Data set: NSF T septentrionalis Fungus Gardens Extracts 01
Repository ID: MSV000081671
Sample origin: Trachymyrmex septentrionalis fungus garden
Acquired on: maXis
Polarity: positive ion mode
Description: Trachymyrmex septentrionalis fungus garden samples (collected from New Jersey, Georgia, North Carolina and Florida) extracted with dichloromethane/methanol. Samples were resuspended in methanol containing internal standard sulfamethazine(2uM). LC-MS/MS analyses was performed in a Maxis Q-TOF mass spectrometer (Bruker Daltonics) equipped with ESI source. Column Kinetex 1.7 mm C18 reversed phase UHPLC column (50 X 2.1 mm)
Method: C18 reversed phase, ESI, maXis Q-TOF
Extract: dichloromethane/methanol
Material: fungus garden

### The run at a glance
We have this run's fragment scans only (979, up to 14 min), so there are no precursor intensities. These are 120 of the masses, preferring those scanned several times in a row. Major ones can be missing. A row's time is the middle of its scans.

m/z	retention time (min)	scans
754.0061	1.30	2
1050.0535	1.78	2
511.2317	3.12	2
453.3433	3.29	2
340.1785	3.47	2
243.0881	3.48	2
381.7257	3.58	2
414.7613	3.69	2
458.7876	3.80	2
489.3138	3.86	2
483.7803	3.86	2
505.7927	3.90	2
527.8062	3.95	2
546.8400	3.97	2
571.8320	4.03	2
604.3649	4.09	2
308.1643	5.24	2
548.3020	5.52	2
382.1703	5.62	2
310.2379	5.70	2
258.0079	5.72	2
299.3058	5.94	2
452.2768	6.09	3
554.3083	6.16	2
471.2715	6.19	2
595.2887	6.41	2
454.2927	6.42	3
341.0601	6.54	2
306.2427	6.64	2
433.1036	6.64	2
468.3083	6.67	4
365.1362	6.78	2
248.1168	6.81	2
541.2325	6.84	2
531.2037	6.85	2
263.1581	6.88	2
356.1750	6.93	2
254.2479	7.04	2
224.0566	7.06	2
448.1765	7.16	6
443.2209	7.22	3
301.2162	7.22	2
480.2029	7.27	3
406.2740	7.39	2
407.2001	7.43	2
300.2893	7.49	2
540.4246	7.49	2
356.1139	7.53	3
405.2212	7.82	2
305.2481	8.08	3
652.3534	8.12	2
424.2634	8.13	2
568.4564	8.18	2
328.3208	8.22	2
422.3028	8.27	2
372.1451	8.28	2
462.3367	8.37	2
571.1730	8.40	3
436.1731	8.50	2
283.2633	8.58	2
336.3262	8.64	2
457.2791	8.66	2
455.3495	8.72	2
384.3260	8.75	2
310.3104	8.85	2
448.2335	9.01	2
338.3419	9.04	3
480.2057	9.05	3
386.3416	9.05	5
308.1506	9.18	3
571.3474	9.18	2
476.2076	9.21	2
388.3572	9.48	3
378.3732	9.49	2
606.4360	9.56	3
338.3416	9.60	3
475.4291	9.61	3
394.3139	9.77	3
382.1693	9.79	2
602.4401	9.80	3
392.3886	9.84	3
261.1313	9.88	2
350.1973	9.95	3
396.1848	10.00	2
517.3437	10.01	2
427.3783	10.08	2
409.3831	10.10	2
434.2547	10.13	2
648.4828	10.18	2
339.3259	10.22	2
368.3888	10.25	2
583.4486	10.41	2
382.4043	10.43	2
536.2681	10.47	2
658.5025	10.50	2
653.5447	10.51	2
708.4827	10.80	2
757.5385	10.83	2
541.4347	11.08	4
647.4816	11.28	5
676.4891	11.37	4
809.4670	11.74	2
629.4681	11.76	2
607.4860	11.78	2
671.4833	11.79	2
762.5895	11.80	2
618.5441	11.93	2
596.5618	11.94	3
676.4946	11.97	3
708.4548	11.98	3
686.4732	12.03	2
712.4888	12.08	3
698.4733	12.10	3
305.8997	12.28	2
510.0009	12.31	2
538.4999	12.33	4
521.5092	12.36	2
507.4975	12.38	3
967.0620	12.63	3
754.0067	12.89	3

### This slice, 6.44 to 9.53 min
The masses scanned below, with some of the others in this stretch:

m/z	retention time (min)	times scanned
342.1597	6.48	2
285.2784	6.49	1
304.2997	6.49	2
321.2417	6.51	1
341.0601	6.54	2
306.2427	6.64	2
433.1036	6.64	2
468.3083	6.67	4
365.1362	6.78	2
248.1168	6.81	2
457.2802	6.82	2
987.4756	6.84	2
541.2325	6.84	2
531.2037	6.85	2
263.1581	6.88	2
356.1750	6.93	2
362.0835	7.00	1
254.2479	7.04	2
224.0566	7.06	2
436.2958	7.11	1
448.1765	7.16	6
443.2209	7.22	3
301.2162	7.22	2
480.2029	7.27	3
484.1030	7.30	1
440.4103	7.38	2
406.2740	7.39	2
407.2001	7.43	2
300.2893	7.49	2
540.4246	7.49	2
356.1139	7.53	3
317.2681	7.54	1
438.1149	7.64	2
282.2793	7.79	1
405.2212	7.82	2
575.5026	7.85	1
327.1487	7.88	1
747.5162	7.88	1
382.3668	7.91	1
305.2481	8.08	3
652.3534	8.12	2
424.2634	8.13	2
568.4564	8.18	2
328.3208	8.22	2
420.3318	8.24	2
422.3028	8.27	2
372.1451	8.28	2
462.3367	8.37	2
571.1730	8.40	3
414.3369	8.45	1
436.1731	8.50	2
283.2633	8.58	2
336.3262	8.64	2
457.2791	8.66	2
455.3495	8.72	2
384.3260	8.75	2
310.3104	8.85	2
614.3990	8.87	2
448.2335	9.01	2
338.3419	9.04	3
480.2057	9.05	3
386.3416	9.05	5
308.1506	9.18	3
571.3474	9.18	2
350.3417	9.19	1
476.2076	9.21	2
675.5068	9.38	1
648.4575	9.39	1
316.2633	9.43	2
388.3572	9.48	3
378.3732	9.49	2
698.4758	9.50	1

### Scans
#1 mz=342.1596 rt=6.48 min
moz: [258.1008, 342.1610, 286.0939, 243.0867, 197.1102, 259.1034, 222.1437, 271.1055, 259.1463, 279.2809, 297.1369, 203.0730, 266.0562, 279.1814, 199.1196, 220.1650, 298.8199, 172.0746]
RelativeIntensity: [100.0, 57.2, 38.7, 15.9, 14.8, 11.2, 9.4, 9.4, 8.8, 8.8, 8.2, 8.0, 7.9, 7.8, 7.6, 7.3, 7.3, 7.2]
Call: Tentative composition C22H20N3O+. This scan alone may not settle the call.

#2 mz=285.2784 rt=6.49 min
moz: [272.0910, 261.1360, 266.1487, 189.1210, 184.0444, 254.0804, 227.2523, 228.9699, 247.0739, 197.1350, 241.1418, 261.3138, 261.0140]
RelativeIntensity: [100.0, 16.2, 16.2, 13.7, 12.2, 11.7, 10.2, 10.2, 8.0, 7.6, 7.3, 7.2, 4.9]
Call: Tentative composition C18H37O2+. Much of the strong signal is not assigned to this ion.

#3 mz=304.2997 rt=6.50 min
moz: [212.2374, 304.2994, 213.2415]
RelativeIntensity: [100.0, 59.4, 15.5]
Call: [M]+ of C21H38N: Benzododecinium, CCCCCCCCCCCC[N+](C)(C)Cc1ccccc1, or an isomer much like it.
Assigned peaks: m/z 304.2994 C21H38N+ (precursor) | m/z 212.2374 C14H30N+ (C7H8 lost)

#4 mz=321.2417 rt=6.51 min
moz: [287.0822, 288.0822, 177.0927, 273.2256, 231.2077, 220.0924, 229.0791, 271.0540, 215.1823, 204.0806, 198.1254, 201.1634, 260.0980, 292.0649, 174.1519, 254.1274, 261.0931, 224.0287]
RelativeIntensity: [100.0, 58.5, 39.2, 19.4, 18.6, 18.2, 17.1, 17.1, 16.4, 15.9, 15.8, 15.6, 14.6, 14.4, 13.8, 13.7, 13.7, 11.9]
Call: Tentative composition C20H33O3+. Much of the strong signal is not assigned to this ion.

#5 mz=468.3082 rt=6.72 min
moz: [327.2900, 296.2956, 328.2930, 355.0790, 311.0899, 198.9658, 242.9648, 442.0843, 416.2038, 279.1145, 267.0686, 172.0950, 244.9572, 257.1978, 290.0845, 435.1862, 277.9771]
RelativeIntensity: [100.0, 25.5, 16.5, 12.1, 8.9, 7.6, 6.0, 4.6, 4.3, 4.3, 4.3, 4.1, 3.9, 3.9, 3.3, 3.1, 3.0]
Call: Level 3: LPE 17:0 | C22H46NO7P | [M+H]+.
Assigned peaks: m/z 327.2900 C20H39O3+ | m/z 296.2956 C19H38NO+

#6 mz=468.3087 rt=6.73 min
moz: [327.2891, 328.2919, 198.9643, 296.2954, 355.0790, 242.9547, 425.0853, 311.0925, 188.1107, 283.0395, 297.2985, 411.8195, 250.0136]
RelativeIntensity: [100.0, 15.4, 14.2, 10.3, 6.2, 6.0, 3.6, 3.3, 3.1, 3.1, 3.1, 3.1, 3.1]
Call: Lipid: LPE 17:0 (C22H46NO7P, [M+H]+).
Assigned peaks: m/z 327.2891 C20H39O3+ | m/z 296.2954 C19H38NO+

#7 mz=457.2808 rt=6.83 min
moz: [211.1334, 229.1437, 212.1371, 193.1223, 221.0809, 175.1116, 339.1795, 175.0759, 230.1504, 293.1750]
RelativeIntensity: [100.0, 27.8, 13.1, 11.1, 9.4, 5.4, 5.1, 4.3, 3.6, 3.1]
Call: Composition C24H41O8+; not identified further.
Assigned peaks: m/z 339.1795 C18H27O6+ | m/z 229.1437 C12H21O4+ | m/z 221.0809 C12H13O4+ | m/z 211.1334 C12H19O3+ | m/z 193.1223 C12H17O2+ | m/z 175.1116 C12H15O+ | m/z 175.0759 C11H11O2+

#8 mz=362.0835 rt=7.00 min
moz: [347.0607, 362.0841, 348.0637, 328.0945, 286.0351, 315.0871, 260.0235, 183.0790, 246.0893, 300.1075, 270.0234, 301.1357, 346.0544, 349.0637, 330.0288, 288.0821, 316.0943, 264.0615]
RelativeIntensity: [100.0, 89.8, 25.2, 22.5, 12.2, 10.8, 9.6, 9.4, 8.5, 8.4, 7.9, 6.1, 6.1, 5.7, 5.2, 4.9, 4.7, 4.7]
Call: No annotation.

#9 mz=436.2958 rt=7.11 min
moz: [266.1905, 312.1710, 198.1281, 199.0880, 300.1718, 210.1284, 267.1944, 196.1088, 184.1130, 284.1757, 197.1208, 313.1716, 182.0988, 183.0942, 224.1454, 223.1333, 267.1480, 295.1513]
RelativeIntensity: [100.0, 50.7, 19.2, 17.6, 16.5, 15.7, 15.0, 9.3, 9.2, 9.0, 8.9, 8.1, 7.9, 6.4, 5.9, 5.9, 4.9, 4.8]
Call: Likely formula C27H37N3O2 ([M+H]+, ion C27H38N3O2+).
Assigned peaks: m/z 312.1710 C18H22N3O2+ | m/z 300.1718 C17H22N3O2+ | m/z 284.1757 C17H22N3O+ | m/z 267.1480 C17H19N2O+ | m/z 266.1905 C19H24N+ | m/z 210.1284 C15H16N+ | m/z 198.1281 C14H16N+ | m/z 196.1088 C9H14N3O2+

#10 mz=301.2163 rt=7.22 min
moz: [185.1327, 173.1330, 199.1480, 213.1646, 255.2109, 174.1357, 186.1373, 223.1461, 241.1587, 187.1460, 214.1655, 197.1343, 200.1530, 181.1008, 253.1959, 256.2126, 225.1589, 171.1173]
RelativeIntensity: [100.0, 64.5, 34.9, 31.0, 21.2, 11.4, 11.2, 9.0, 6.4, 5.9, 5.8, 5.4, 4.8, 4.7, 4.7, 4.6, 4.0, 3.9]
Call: Composition C20H29O2+; not identified further.
Assigned peaks: m/z 255.2109 C19H27+ (CH2O2 lost) | m/z 253.1959 C19H25+ (CH4O2 lost) | m/z 241.1587 C17H21O+ (C3H8O lost) | m/z 213.1646 C16H21+ (C4H8O2 lost) | m/z 199.1480 C15H19+ | m/z 185.1327 C14H17+ | m/z 173.1330 C13H17+

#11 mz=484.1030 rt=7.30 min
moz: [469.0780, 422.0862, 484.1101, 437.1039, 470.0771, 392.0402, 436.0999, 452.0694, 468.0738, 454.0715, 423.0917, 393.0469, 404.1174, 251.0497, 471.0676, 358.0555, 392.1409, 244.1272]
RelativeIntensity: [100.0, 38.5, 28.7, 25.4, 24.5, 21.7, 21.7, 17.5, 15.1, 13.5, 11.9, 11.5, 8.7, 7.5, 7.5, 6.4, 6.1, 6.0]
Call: Mass differences fit CH4S to 436.0999. Formula candidates: C22H23NNaO8S+ 0.25.

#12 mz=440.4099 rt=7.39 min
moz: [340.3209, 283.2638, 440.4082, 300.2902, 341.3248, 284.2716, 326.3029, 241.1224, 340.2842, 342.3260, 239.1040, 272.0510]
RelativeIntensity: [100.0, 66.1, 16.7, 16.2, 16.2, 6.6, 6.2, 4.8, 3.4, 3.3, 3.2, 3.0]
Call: Likely formula C27H53NO3 ([M+H]+, ion C27H54NO3+). Class: Fatty Acyls.
Ranked candidates for C27H53NO3 [M+H]+: CCCCCCCCCCCCCCCC(=O)OCCN1C(C)(C)CC(O)CC1(C)C (in silico): 21% | other: 79%
Assigned peaks: m/z 440.4082 C27H54NO3+ (precursor) | m/z 340.3209 C21H42NO2+ | m/z 300.2902 C18H38NO2+ | m/z 283.2638 C18H35O2+

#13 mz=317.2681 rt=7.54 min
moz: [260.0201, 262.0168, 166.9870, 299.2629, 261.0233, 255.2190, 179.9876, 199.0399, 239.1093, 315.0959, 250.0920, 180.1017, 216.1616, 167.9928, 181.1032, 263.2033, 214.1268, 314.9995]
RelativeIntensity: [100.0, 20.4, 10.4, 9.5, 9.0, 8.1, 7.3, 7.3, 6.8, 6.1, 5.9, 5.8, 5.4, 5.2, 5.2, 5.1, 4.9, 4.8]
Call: Tentative composition C18H37O4+. Much of the strong signal is not assigned to this ion.

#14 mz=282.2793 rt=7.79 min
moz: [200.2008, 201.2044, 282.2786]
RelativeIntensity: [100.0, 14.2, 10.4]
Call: Composition C18H36NO+; not identified further.
Assigned peaks: m/z 282.2786 C18H36NO+ (precursor) | m/z 200.2008 C12H26NO+ (C6H10 lost)

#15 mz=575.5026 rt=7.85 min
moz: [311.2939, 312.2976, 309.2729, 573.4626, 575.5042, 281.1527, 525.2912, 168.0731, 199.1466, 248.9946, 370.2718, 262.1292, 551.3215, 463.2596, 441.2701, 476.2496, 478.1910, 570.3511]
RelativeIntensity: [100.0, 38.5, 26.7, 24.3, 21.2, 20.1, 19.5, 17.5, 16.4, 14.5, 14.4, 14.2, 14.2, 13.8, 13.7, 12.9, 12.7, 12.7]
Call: Tentative composition C37H67O4+. Much of the strong signal is not assigned to this ion.

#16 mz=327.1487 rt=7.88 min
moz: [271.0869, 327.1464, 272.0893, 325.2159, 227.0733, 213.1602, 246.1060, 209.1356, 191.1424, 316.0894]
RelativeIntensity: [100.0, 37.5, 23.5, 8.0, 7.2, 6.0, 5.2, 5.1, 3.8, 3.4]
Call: Mass differences fit C4H8 to 271.0869. Formula candidates: C14H23N4O3S+ 0.17.

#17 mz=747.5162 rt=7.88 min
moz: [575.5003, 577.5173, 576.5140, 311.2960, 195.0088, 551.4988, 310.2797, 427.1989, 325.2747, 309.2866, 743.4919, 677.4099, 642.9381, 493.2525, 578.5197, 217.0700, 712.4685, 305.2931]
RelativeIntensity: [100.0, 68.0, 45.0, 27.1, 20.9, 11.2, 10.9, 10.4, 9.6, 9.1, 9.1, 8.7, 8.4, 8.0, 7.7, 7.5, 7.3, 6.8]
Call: Likely formula C40H75O10P ([M+H]+, ion C40H76O10P+). Class: Glycerophospholipids.
Assigned peaks: m/z 577.5173 C37H69O4+ | m/z 575.5003 C37H67O4+ | m/z 325.2747 C20H37O3+ | m/z 217.0700 C9H13O6+

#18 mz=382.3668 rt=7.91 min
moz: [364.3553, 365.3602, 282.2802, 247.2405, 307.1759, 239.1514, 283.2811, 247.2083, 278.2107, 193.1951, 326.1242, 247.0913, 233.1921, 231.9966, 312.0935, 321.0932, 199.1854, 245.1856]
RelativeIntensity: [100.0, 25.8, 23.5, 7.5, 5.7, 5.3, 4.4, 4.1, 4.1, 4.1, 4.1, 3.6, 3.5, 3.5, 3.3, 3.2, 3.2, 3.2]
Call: Composition C24H48NO2+; not identified further.
Assigned peaks: m/z 364.3553 C24H46NO+ (H2O lost) | m/z 282.2802 C18H36NO+ | m/z 193.1951 C14H25+

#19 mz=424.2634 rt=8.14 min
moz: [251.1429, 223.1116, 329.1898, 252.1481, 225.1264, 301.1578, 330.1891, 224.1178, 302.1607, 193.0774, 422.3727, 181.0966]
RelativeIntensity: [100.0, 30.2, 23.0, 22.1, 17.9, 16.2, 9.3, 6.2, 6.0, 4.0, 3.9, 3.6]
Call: Likely formula C30H30O ([M+NH4]+, ion C30H34NO+).
Ranked candidates for C30H30O [M+NH4]+: 2,4,6-tris(1-phenylethyl)phenol, CC(c1ccccc1)c1cc(C(C)c2ccccc2)c(O)c(C(C)c2ccccc2)c1: 29% | 2,3,6-tris(1-phenylethyl)phenol, CC(c1ccccc1)c1ccc(C(C)c2ccccc2)c(C(C)c2ccccc2)c1O: 8% | 2,4,5-tris(1-phenylethyl)phenol, CC(c1ccccc1)c1cc(C(C)c2ccccc2)c(C(C)c2ccccc2)cc1O: 7% | other: 56%
Assigned peaks: m/z 329.1898 C24H25O+ (C6H9N lost) | m/z 301.1578 C22H21O+ | m/z 251.1429 C18H19O+ | m/z 225.1264 C16H17O+ | m/z 223.1116 C16H15O+

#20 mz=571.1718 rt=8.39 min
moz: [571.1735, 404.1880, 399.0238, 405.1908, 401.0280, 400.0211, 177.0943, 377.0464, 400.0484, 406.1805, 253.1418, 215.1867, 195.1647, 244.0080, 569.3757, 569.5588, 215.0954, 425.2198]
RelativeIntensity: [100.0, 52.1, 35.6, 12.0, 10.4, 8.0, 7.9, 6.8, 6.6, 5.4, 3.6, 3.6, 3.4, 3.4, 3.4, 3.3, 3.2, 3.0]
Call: Formula candidates: C26H32N2NaO9S+ 0.12.

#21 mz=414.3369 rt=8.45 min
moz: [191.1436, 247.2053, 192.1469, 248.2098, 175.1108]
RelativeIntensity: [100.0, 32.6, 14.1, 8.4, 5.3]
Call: Likely formula C27H40O2 ([M+NH4]+, ion C27H44NO2+). Class: Benzene and substituted derivatives.
Assigned peaks: m/z 247.2053 C17H27O+ | m/z 191.1436 C13H19O+ | m/z 175.1108 C12H15O+

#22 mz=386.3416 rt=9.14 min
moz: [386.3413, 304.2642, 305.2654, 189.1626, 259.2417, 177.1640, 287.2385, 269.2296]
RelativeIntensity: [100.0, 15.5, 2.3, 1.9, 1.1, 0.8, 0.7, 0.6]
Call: Likely formula C26H43NO ([M+H]+, ion C26H44NO+).
Ranked candidates for C26H43NO [M+H]+: CC1CCC2C(CCC3C2CCC2(C)C(C(=O)NC4CCCCC4)CCC32)C1: 5% | CCC1(C)CC=C2C(CCC3C(C)(C(=O)NC4CCCCC4)CCCC23C)C1 (in silico): 5% | C=C1CCC2C(CC)(CCC3C(C)(C(=O)NC4CCCCC4)CCCC23C)C1: 3% | other: 87%
Assigned peaks: m/z 386.3413 C26H44NO+ (precursor) | m/z 304.2642 C20H34NO+ (C6H10 lost) | m/z 259.2417 C19H31+ | m/z 189.1626 C14H21+ | m/z 177.1640 C13H21+

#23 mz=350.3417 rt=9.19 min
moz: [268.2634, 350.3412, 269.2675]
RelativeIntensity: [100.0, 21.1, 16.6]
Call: Composition C23H44NO+; not identified further.
Assigned peaks: m/z 350.3412 C23H44NO+ (precursor) | m/z 268.2634 C17H34NO+ (C6H10 lost)

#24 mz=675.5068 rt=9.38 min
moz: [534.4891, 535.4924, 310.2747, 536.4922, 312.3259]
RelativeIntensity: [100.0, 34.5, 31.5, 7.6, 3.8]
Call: Likely formula C36H71N2O7P ([M+H]+, ion C36H72N2O7P+).
Assigned peaks: m/z 534.4891 C34H64NO3+ | m/z 310.2747 C19H36NO2+

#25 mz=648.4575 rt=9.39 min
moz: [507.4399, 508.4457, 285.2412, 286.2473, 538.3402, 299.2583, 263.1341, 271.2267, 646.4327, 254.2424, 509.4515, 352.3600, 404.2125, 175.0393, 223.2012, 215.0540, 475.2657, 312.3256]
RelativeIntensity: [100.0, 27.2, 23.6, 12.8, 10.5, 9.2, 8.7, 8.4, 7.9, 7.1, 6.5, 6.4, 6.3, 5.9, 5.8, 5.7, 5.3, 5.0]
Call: Fragments are those of a phosphatidylethanolamine. Mass fits PE 29:1, C34H66NO8P, as [M+H]+.
Assigned peaks: m/z 507.4399 C32H59O4+ | m/z 312.3256 C20H42NO+ | m/z 299.2583 C18H35O3+ | m/z 285.2412 C17H33O3+ | m/z 271.2267 C16H31O3+ | m/z 175.0393 C10H7O3+

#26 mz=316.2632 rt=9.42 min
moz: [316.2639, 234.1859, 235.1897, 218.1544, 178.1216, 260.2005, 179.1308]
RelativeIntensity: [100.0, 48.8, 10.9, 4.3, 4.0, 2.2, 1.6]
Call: Likely formula C21H33NO ([M+H]+, ion C21H34NO+).
Ranked candidates for C21H33NO [M+H]+: 2,6-ditert-butyl-4-(cyclohexyliminomethyl)phenol, CC(C)(C)c1cc(C=NC2CCCCC2)cc(C(C)(C)C)c1O: 28% | 2,4-ditert-butyl-6-(cyclohexyliminomethyl)phenol, CC(C)(C)c1cc(C=NC2CCCCC2)c(O)c(C(C)(C)C)c1: 26% | other: 46%
Assigned peaks: m/z 316.2639 C21H34NO+ (precursor) | m/z 260.2005 C17H26NO+ (C4H8 lost) | m/z 234.1859 C15H24NO+ (C6H10 lost) | m/z 218.1544 C14H20NO+ (C7H14 lost) | m/z 178.1216 C11H16NO+

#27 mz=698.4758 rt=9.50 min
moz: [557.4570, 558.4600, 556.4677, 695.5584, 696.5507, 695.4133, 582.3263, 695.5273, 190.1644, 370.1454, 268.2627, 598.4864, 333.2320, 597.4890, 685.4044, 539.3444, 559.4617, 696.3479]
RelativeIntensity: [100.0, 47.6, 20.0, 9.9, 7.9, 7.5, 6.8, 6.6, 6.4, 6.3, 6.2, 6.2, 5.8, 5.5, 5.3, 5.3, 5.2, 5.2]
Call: Level 3: PE 33:4 | C38H68NO8P | [M+H]+. Sum composition; the individual chains are not resolved.
Assigned peaks: m/z 557.4570 C36H61O4+ | m/z 268.2627 C17H34NO+

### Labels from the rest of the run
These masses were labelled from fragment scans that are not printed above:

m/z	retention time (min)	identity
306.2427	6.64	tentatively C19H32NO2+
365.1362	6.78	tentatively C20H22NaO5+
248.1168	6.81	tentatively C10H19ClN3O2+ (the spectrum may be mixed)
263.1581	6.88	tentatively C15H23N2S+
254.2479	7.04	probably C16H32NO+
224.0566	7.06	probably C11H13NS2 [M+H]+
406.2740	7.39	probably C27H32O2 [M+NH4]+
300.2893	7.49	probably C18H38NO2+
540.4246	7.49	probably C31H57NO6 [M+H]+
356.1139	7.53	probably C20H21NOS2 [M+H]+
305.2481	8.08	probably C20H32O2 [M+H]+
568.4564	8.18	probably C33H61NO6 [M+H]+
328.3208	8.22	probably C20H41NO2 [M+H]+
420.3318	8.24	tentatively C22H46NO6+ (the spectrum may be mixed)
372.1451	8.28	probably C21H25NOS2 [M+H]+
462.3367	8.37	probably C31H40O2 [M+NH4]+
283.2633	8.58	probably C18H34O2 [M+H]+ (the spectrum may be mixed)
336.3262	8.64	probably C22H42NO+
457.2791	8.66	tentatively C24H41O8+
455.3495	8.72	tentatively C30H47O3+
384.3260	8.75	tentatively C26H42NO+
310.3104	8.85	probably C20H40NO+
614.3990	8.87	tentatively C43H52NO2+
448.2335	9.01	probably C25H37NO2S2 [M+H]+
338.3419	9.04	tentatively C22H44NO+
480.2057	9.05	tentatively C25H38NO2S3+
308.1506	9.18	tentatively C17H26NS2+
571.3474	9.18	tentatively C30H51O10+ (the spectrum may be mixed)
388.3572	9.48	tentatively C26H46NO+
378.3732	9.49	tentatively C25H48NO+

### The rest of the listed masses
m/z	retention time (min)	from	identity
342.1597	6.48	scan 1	tentatively C22H20N3O+
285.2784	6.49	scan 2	tentatively C18H37O2+ (the spectrum may be mixed)
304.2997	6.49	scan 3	Benzododecinium or an isomer, C21H38N [M]+, usually a lab contaminant
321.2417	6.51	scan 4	tentatively C20H33O3+ (the spectrum may be mixed)
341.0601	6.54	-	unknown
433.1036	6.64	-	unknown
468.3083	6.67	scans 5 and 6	LPE 17:0, C22H46NO7P [M+H]+
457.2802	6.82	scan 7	C24H41O8+
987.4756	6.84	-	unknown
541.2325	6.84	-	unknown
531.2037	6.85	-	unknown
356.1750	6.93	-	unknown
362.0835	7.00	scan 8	unknown
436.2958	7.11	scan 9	probably C27H37N3O2 [M+H]+
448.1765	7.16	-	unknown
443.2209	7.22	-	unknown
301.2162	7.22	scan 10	C20H29O2+
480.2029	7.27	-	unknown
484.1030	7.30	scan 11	unknown
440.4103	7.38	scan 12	probably C27H53NO3 [M+H]+
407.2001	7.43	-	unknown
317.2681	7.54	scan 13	tentatively C18H37O4+ (the spectrum may be mixed)
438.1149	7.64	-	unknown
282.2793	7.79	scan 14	C18H36NO+
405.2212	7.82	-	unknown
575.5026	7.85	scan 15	tentatively C37H67O4+ (the spectrum may be mixed)
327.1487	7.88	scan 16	unknown
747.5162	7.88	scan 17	probably C40H75O10P [M+H]+
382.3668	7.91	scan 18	C24H48NO2+
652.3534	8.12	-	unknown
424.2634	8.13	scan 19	probably C30H30O [M+NH4]+
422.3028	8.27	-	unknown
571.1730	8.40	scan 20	unknown
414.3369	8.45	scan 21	probably C27H40O2 [M+NH4]+
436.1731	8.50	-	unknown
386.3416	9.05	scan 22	probably C26H43NO [M+H]+
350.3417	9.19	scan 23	C23H44NO+
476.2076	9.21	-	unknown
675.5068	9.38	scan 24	probably C36H71N2O7P [M+H]+
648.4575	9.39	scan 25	PE 29:1, C34H66NO8P [M+H]+
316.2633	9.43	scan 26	probably C21H33NO [M+H]+
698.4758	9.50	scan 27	PE 33:4, C38H68NO8P [M+H]+